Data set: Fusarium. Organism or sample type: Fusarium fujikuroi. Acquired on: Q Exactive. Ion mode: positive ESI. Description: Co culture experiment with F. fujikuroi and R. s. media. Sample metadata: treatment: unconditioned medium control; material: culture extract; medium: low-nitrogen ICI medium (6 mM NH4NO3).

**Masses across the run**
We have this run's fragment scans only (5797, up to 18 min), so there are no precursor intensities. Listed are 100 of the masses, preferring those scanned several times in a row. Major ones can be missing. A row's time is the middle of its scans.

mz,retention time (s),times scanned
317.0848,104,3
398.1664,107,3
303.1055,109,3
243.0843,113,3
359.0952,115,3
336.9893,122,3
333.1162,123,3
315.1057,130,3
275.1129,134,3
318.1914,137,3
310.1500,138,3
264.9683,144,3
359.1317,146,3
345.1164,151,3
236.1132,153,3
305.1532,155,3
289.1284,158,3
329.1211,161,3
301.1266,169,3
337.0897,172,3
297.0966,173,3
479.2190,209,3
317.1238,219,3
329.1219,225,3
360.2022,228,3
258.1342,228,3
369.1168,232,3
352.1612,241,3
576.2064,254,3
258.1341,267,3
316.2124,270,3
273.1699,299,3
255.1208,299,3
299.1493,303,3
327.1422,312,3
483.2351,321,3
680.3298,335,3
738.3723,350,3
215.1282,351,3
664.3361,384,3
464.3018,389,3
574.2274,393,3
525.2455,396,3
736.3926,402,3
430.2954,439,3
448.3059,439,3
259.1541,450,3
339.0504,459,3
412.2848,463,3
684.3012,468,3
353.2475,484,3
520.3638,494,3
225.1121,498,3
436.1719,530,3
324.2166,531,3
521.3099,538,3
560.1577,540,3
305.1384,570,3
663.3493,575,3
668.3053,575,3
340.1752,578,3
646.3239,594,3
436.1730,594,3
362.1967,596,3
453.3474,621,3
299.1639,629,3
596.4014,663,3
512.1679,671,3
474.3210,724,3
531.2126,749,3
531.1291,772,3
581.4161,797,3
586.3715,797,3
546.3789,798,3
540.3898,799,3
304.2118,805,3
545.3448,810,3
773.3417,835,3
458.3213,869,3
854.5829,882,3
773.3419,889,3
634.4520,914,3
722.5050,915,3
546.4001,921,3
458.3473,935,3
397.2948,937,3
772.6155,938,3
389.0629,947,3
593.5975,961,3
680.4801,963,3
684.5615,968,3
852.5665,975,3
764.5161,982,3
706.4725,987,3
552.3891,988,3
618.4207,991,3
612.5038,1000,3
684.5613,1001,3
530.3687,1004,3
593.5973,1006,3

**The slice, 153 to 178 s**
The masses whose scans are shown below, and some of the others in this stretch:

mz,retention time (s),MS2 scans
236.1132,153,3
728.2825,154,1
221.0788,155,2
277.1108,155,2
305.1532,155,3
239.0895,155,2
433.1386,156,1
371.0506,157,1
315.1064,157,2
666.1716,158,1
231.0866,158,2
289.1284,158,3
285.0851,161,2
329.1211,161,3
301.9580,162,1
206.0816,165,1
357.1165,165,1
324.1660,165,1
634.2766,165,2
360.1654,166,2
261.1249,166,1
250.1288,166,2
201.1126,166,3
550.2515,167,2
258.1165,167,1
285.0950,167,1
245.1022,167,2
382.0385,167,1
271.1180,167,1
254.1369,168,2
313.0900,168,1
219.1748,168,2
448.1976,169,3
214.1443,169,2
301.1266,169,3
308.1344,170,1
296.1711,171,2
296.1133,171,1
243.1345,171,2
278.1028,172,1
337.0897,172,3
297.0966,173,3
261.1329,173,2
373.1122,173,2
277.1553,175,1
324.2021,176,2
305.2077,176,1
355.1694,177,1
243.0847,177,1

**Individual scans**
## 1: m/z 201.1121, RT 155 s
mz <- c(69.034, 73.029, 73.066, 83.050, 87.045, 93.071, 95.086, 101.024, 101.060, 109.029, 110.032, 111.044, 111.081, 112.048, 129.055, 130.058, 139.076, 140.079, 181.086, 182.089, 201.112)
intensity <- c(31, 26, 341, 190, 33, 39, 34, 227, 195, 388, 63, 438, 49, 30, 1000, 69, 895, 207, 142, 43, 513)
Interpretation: Ion formula C10H17O4+; adduct and structure open. Confidence 0.97.
Candidates for C10H16O4 [M+H]+, with the chance of each: 1,6-dioxacyclododecane-7,12-dione, O=C1CCCCC(=O)OCCCCO1 0.10; not listed 0.90
Peak assignments: 73.066 = C4H9O+ (C6H8O3 lost); 83.050 = C5H7O+ (C5H10O3 lost); 101.024 = C4H5O3+ (C6H12O lost); 101.060 = C5H9O2+ (C5H8O2 lost); 109.029 = C6H5O2+; 111.044 = C6H7O2+ (C4H10O2 lost); 111.081 = C7H11O+ (C3H6O3 lost); 129.055 = C6H9O3+ (C4H8O lost); 139.076 = C8H11O2+ (C2H6O2 lost); 201.112 = C10H17O4+ (precursor)

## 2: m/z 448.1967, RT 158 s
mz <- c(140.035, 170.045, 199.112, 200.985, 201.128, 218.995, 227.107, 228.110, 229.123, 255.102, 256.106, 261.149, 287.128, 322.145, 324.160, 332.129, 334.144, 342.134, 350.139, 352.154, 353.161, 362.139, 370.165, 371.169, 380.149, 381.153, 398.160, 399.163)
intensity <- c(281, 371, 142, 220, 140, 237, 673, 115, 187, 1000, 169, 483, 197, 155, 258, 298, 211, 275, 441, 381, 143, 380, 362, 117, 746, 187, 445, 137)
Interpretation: Likely formula C23H29NO8 ([M+H]+, ion C23H30NO8+). Confidence 0.98.
Peak assignments: 140.035 = C6H6NO3+; 170.045 = C7H8NO4+; 199.112 = C14H15O+; 201.128 = C14H17O+; 227.107 = C15H15O2+; 229.123 = C15H17O2+; 255.102 = C16H15O3+ (C7H15NO5 lost); 261.149 = C16H21O3+ (C7H9NO5 lost); 287.128 = C17H19O4+ (C6H11NO4 lost); 322.145 = C20H20NO3+; 324.160 = C20H22NO3+ (C3H8O5 lost); 332.129 = C21H18NO3+; 334.144 = C21H20NO3+; 342.134 = C19H20NO5+ (C4H10O3 lost); 350.139 = C21H20NO4+; 352.154 = C21H22NO4+; 362.139 = C22H20NO4+; 370.165 = C21H24NO5+ (C2H6O3 lost); 380.149 = C22H22NO5+; 398.160 = C22H24NO6+

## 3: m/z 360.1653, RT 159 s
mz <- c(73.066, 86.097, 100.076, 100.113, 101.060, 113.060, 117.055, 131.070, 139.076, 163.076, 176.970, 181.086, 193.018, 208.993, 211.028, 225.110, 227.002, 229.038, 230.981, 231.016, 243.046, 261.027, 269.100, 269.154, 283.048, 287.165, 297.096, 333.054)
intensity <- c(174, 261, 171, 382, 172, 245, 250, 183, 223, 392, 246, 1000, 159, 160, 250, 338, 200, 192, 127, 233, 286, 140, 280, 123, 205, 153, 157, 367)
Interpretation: Best ion formula, uncertain: C16H26NO8+. Confidence 0.60.
Peak assignments: 73.066 = C4H9O+; 101.060 = C5H9O2+; 113.060 = C6H9O2+; 117.055 = C5H9O3+; 131.070 = C6H11O3+; 139.076 = C8H11O2+; 163.076 = C10H11O2+ (C6H15NO6 lost); 181.086 = C10H13O3+ (C6H13NO5 lost); 297.096 = C14H17O7+

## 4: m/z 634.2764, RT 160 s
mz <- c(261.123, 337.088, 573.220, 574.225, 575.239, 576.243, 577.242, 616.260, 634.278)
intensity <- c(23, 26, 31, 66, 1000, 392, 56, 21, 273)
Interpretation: Tentative formulas, best first: C37H41NNaO7+ 0.09. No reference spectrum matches.

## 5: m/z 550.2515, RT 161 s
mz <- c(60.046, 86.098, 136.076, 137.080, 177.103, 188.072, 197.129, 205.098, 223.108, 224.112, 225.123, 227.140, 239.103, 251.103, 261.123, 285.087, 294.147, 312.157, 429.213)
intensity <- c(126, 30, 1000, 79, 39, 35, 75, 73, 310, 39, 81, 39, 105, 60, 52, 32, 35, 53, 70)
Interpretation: Likely formula C25H35N5O9 ([M+H]+, ion C25H36N5O9+). Confidence 0.96. Class: Polypeptides.
Candidates for C25H35N5O9 [M+H]+, with the chance of each: CC(C)CC(NC(=O)C1CCC(=O)N1)C(=O)NC(CO)C(=O)NC(Cc1ccc(O)cc1)C(=O)NCC(=O)O (in silico) 0.12; CCC(C)C(NC(=O)C1CCC(=O)N1)C(=O)NC(CO)C(=O)NC(Cc1ccc(O)cc1)C(=O)NCC(=O)O (in silico) 0.04; not listed 0.84
Peak assignments: 60.046 = C2H6NO+; 136.076 = C8H10NO+; 197.129 = C10H17N2O2+; 205.098 = C11H13N2O2+; 223.108 = C11H15N2O3+; 225.123 = C11H17N2O3+; 239.103 = C11H15N2O4+; 251.103 = C12H15N2O4+; 312.157 = C14H22N3O5+

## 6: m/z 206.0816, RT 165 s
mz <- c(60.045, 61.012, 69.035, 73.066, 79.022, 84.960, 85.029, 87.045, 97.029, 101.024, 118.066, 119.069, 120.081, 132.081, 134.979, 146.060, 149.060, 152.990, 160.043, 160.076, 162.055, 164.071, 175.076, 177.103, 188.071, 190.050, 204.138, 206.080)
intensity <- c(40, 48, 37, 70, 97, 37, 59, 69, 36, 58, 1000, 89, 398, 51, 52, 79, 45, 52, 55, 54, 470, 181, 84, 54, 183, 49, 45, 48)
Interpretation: Likely formula C11H11NO3 ([M+H]+, ion C11H12NO3+). Confidence 0.92.
Peak assignments: 85.029 = C4H5O2+ (C7H7NO lost); 87.045 = C4H7O2+ (C7H5NO lost); 101.024 = C4H5O3+ (C7H7N lost); 118.066 = C8H8N+ (C3H4O3 lost); 120.081 = C8H10N+ (C3H2O3 lost); 132.081 = C9H10N+ (C2H2O3 lost); 146.060 = C9H8NO+ (C2H4O2 lost); 149.060 = C9H9O2+ (C2H3NO lost); 160.076 = C10H10NO+ (CH2O2 lost); 162.055 = C9H8NO2+ (C2H4O lost); 164.071 = C9H10NO2+ (C2H2O lost); 188.071 = C11H10NO2+ (H2O lost); 190.050 = C10H8NO3+ (CH4 lost); 206.080 = C11H12NO3+ (precursor)

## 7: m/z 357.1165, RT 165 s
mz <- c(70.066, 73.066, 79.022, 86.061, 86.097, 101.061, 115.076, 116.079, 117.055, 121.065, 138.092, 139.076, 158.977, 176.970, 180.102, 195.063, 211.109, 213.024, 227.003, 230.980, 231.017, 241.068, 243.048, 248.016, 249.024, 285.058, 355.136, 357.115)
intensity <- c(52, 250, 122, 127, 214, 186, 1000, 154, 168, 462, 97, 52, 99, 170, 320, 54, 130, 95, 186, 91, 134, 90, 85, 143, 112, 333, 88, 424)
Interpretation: Fragments with one fitting formula: 117.055 C5H9O3+, 101.061 C5H9O2+, 86.097 C5H12N+, 86.061 C4H8NO+, 73.066 C4H9O+, 70.066 C4H8N+. Commonly read as 86.097 (leucine or isoleucine immonium), though other structures fit. Formula: undetermined. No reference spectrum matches.

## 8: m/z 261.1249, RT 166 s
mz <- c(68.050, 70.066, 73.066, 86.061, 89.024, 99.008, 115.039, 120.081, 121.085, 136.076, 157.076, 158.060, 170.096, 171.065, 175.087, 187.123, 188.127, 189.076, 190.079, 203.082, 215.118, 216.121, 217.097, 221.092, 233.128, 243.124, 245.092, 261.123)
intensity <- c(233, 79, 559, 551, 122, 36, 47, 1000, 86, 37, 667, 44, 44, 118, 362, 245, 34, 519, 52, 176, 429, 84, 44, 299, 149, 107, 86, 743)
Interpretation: Likely formula C14H16N2O3 ([M+H]+, ion C14H17N2O3+). Confidence 0.74.
Peak assignments: 68.050 = C4H6N+ (C10H11NO3 lost); 70.066 = C4H8N+ (C10H9NO3 lost); 73.066 = C4H9O+ (C10H8N2O2 lost); 86.061 = C4H8NO+ (C10H9NO2 lost); 89.024 = C3H5O3+ (C11H12N2 lost); 115.039 = C5H7O3+ (C9H10N2 lost); 120.081 = C8H10N+ (C6H7NO3 lost); 157.076 = C10H9N2+ (C4H8O3 lost); 158.060 = C10H8NO+ (C4H9NO2 lost); 170.096 = C12H12N+ (C2H5NO3 lost); 175.087 = C10H11N2O+ (C4H6O2 lost); 187.123 = C12H15N2+ (C2H2O3 lost); 203.082 = C11H11N2O2+ (C3H6O lost); 215.118 = C13H15N2O+ (CH2O2 lost); 217.097 = C12H13N2O2+ (C2H4O lost); 221.092 = C11H13N2O3+ (C3H4 lost); 233.128 = C13H17N2O2+ (CO lost); 245.092 = C13H13N2O3+ (CH4 lost); 261.123 = C14H17N2O3+ (precursor)

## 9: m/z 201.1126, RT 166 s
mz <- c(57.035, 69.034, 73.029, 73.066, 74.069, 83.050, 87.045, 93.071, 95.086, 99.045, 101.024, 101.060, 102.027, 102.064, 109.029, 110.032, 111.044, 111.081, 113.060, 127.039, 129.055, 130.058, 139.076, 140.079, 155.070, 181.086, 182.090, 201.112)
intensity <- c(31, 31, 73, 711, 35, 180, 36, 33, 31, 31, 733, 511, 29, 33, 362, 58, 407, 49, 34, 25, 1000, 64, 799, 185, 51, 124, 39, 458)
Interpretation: Ion formula C10H17O4+; adduct and structure open. Confidence 0.97.
Peak assignments: 73.029 = C3H5O2+ (C7H12O2 lost); 73.066 = C4H9O+ (C6H8O3 lost); 83.050 = C5H7O+ (C5H10O3 lost); 101.024 = C4H5O3+ (C6H12O lost); 101.060 = C5H9O2+ (C5H8O2 lost); 109.029 = C6H5O2+; 111.044 = C6H7O2+ (C4H10O2 lost); 111.081 = C7H11O+ (C3H6O3 lost); 129.055 = C6H9O3+ (C4H8O lost); 139.076 = C8H11O2+ (C2H6O2 lost); 155.070 = C8H11O3+ (C2H6O lost); 201.112 = C10H17O4+ (precursor)

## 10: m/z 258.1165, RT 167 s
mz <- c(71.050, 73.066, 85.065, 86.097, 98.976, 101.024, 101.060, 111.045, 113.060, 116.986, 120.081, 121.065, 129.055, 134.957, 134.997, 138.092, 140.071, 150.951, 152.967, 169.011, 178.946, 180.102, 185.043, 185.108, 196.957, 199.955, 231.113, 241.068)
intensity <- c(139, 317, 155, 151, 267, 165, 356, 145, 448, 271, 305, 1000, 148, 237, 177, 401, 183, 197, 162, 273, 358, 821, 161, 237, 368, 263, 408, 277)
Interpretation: Fragments with one fitting formula: 129.055 C6H9O3+, 120.081 C8H10N+, 111.045 C6H7O2+, 101.060 C5H9O2+, 101.024 C4H5O3+, 86.097 C5H12N+, 85.065 C5H9O+, 73.066 C4H9O+, 71.050 C4H7O+. Commonly read as 120.081 (phenylalanine immonium), 86.097 (leucine or isoleucine immonium), though other structures fit. Formula: undetermined. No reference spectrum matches.

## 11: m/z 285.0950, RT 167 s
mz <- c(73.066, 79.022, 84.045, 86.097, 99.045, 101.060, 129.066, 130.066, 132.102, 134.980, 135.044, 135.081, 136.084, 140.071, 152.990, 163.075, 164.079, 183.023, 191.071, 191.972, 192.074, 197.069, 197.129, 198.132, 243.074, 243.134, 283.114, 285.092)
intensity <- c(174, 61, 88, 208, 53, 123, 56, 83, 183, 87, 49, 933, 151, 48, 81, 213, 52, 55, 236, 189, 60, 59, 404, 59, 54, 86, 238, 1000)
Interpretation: Fragments with one fitting formula: 130.066 C9H8N+, 129.066 C5H9N2O2+, 101.060 C5H9O2+, 99.045 C5H7O2+, 84.045 C4H6NO+, 73.066 C4H9O+. Formula: undetermined. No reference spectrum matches.

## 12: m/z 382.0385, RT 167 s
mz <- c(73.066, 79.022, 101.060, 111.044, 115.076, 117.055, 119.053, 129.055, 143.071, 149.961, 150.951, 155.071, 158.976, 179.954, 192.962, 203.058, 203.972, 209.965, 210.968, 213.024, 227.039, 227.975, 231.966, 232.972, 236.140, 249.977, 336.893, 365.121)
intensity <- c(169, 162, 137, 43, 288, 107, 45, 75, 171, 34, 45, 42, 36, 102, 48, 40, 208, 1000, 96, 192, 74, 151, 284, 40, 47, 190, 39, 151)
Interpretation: Fragments with one fitting formula: 143.071 C7H11O3+, 117.055 C5H9O3+, 101.060 C5H9O2+, 73.066 C4H9O+. Formula: undetermined. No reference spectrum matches.

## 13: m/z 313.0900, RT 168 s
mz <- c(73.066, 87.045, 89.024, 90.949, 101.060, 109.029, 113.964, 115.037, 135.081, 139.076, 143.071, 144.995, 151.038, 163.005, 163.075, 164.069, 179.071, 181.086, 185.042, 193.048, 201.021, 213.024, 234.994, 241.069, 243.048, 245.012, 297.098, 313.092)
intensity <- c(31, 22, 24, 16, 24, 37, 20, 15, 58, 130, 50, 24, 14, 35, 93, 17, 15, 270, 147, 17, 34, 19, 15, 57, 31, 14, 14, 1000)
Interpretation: Best ion formula, uncertain: C12H18NaO8+. Another ion of the same compound would help confirm this. Confidence 0.70.
Peak assignments: 73.066 = C4H9O+; 87.045 = C4H7O2+; 89.024 = C3H5O3+; 101.060 = C5H9O2+; 109.029 = C6H5O2+; 115.037 = C3H8NaO3+ (C9H10O5 lost); 135.081 = C9H11O+ (C3H7NaO7 lost); 139.076 = C8H11O2+ (C4H7NaO6 lost); 143.071 = C7H11O3+ (C5H7NaO5 lost); 151.038 = C6H8NaO3+ (C6H10O5 lost); 163.075 = C10H11O2+; 179.071 = C10H11O3+; 181.086 = C10H13O3+ (C2H5NaO5 lost); 185.042 = C6H10NaO5+ (C6H8O3 lost); 193.048 = C8H10NaO4+ (C4H8O4 lost); 241.069 = C9H14NaO6+ (C3H4O2 lost); 243.048 = C8H12NaO7+ (C4H6O lost); 313.092 = C12H18NaO8+ (precursor)

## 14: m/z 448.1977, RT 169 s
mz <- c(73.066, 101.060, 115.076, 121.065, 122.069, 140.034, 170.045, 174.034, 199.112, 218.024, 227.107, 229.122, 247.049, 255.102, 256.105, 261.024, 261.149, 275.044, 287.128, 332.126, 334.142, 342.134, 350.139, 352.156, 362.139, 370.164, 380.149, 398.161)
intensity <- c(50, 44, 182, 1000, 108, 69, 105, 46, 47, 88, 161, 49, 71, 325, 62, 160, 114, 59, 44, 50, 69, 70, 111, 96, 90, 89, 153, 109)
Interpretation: Best ion formula, uncertain: C23H30NO8+. This scan alone may not settle the call. Confidence 0.66.
Peak assignments: 73.066 = C4H9O+; 101.060 = C5H9O2+; 115.076 = C6H11O2+; 121.065 = C8H9O+; 140.034 = C6H6NO3+; 170.045 = C7H8NO4+; 199.112 = C14H15O+; 227.107 = C15H15O2+; 255.102 = C16H15O3+ (C7H15NO5 lost); 261.149 = C16H21O3+ (C7H9NO5 lost); 287.128 = C17H19O4+ (C6H11NO4 lost); 342.134 = C19H20NO5+ (C4H10O3 lost); 350.139 = C21H20NO4+; 352.156 = C21H22NO4+; 362.139 = C22H20NO4+; 370.164 = C21H24NO5+ (C2H6O3 lost); 380.149 = C22H22NO5+; 398.161 = C22H24NO6+

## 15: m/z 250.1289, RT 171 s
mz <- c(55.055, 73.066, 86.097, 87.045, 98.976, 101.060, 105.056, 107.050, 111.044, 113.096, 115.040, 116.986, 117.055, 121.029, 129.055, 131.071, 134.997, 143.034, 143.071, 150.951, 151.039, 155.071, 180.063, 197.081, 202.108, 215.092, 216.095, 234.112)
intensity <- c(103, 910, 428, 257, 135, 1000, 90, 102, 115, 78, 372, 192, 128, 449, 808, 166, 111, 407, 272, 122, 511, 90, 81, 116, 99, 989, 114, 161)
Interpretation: Best ion formula, uncertain: C10H20NO6+. Confidence 0.79.
Peak assignments: 55.055 = C4H7+ (C6H13NO6 lost); 73.066 = C4H9O+ (C6H11NO5 lost); 87.045 = C4H7O2+ (C6H13NO4 lost); 101.060 = C5H9O2+ (C5H11NO4 lost); 105.056 = C4H9O3+ (C6H11NO3 lost); 107.050 = C7H7O+; 111.044 = C6H7O2+; 113.096 = C7H13O+ (C3H7NO5 lost); 115.040 = C5H7O3+ (C5H13NO3 lost); 117.055 = C5H9O3+ (C5H11NO3 lost); 121.029 = C7H5O2+; 129.055 = C6H9O3+ (C4H11NO3 lost); 131.071 = C6H11O3+ (C4H9NO3 lost); 143.071 = C7H11O3+ (C3H9NO3 lost); 151.039 = C8H7O3+; 155.071 = C8H11O3+; 197.081 = C10H13O4+ (2 H2O + NH3 lost); 202.108 = C9H16NO4+ (CH4O2 lost); 215.092 = C10H15O5+ (H2O + NH3 lost)

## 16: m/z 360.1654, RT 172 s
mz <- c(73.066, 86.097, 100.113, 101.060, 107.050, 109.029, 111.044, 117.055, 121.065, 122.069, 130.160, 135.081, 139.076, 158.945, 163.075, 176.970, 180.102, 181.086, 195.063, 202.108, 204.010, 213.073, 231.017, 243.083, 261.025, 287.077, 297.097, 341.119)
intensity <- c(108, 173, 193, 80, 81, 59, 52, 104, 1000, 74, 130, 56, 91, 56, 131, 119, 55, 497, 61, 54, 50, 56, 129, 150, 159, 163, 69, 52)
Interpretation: Likely formula C16H22O8 ([M+NH4]+, ion C16H26NO8+). Confidence 0.82.
Peak assignments: 73.066 = C4H9O+; 101.060 = C5H9O2+; 107.050 = C7H7O+; 109.029 = C6H5O2+; 111.044 = C6H7O2+; 117.055 = C5H9O3+; 121.065 = C8H9O+; 135.081 = C9H11O+; 139.076 = C8H11O2+; 180.102 = C10H14NO2+ (C6H12O6 lost); 181.086 = C10H13O3+ (C6H13NO5 lost); 202.108 = C9H16NO4+ (C7H10O4 lost); 287.077 = C12H15O8+ (C4H11N lost); 297.097 = C14H17O7+

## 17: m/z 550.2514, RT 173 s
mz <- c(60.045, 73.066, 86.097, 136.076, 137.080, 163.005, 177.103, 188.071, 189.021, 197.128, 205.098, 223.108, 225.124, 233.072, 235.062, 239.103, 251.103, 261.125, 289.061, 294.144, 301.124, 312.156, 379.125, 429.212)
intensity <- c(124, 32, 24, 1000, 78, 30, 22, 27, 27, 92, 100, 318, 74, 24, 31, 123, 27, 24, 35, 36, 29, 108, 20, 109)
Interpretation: Likely formula C25H35N5O9 ([M+H]+, ion C25H36N5O9+). Confidence 0.95. Class: Polypeptides.
Candidates for C25H35N5O9 [M+H]+, with the chance of each: CC(C)CC(NC(=O)C1CCC(=O)N1)C(=O)NC(CO)C(=O)NC(Cc1ccc(O)cc1)C(=O)NCC(=O)O (in silico) 0.12; CCC(C)C(NC(=O)C1CCC(=O)N1)C(=O)NC(CO)C(=O)NC(Cc1ccc(O)cc1)C(=O)NCC(=O)O (in silico) 0.04; not listed 0.84
Peak assignments: 60.045 = C2H6NO+; 136.076 = C8H10NO+; 197.128 = C10H17N2O2+; 205.098 = C11H13N2O2+; 223.108 = C11H15N2O3+; 225.124 = C11H17N2O3+; 239.103 = C11H15N2O4+; 312.156 = C14H22N3O5+

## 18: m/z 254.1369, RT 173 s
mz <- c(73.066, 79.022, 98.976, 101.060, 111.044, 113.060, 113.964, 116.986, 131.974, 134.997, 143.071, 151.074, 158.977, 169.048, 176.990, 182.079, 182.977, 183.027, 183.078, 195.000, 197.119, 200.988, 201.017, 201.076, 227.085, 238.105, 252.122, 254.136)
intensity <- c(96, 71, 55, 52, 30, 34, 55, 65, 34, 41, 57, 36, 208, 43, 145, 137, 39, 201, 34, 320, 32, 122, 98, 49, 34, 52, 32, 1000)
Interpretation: Fragments with one fitting formula: 101.060 C5H9O2+, 73.066 C4H9O+. Formula: undetermined. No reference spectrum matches.

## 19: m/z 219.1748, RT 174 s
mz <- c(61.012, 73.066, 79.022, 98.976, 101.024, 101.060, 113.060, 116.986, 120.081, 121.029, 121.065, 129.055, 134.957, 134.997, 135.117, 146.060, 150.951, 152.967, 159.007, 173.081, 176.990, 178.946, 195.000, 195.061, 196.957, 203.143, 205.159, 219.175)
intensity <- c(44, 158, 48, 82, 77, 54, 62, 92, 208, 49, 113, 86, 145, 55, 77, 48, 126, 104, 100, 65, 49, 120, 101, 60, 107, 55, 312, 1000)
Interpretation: Fragments with one fitting formula: 135.117 C10H15+, 73.066 C4H9O+. Formula: undetermined. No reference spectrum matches.

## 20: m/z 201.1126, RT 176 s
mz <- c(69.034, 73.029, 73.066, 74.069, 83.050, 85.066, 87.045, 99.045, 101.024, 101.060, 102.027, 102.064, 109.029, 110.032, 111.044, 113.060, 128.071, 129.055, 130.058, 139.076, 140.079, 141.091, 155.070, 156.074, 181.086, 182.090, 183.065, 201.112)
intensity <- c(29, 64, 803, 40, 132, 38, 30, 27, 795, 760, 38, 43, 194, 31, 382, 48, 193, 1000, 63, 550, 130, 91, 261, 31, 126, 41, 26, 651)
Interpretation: Ion formula C10H17O4+; adduct and structure open. Confidence 0.97.
Peak assignments: 73.029 = C3H5O2+ (C7H12O2 lost); 73.066 = C4H9O+ (C6H8O3 lost); 83.050 = C5H7O+ (C5H10O3 lost); 101.024 = C4H5O3+ (C6H12O lost); 101.060 = C5H9O2+ (C5H8O2 lost); 109.029 = C6H5O2+; 111.044 = C6H7O2+ (C4H10O2 lost); 113.060 = C6H9O2+ (C4H8O2 lost); 129.055 = C6H9O3+ (C4H8O lost); 139.076 = C8H11O2+ (C2H6O2 lost); 141.091 = C8H13O2+ (C2H4O2 lost); 155.070 = C8H11O3+ (C2H6O lost); 201.112 = C10H17O4+ (precursor)

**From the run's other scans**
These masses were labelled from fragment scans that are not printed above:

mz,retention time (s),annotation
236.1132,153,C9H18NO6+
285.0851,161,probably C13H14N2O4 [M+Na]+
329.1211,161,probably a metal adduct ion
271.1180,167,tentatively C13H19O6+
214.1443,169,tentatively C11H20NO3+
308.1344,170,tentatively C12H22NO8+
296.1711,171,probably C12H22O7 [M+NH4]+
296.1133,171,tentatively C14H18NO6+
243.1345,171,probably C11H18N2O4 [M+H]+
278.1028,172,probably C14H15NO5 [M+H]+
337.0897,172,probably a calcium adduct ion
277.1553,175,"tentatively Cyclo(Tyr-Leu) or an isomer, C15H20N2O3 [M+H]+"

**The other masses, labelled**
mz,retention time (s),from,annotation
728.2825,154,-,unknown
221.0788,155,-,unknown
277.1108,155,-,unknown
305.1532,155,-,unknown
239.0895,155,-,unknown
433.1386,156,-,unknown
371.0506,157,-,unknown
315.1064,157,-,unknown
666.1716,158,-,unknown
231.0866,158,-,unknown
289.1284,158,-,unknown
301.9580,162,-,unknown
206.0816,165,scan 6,probably C11H11NO3 [M+H]+
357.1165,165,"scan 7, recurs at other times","unknown (perhaps background, or a peak's tail)"
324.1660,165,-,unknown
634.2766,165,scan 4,unknown
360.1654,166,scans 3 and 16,probably C16H22O8 [M+NH4]+
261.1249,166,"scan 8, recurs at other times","probably C14H16N2O3 [M+H]+ (perhaps background, or a peak's tail)"
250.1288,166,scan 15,tentatively C10H20NO6+
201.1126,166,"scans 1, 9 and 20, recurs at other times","C10H17O4+ (perhaps background, or a peak's tail)"
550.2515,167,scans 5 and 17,probably C25H35N5O9 [M+H]+
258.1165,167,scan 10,unknown
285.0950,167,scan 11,unknown
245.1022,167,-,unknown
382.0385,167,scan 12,unknown
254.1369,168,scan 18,unknown
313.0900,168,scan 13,tentatively C12H18NaO8+
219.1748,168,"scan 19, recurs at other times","unknown (perhaps background, or a peak's tail)"
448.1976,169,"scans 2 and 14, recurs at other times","probably C23H29NO8 [M+H]+ (perhaps background, or a peak's tail)"
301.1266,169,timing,probably [M+Na]+ of the molecule that gives 296.1711 (C12H22O7)
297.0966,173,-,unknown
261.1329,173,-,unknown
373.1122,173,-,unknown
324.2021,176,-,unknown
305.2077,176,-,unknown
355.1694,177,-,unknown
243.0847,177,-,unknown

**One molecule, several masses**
- At 171 s, 2 masses probably come from one molecule, C12H22O7: 296.1711 [M+NH4]+ and 301.1266 [M+Na]+.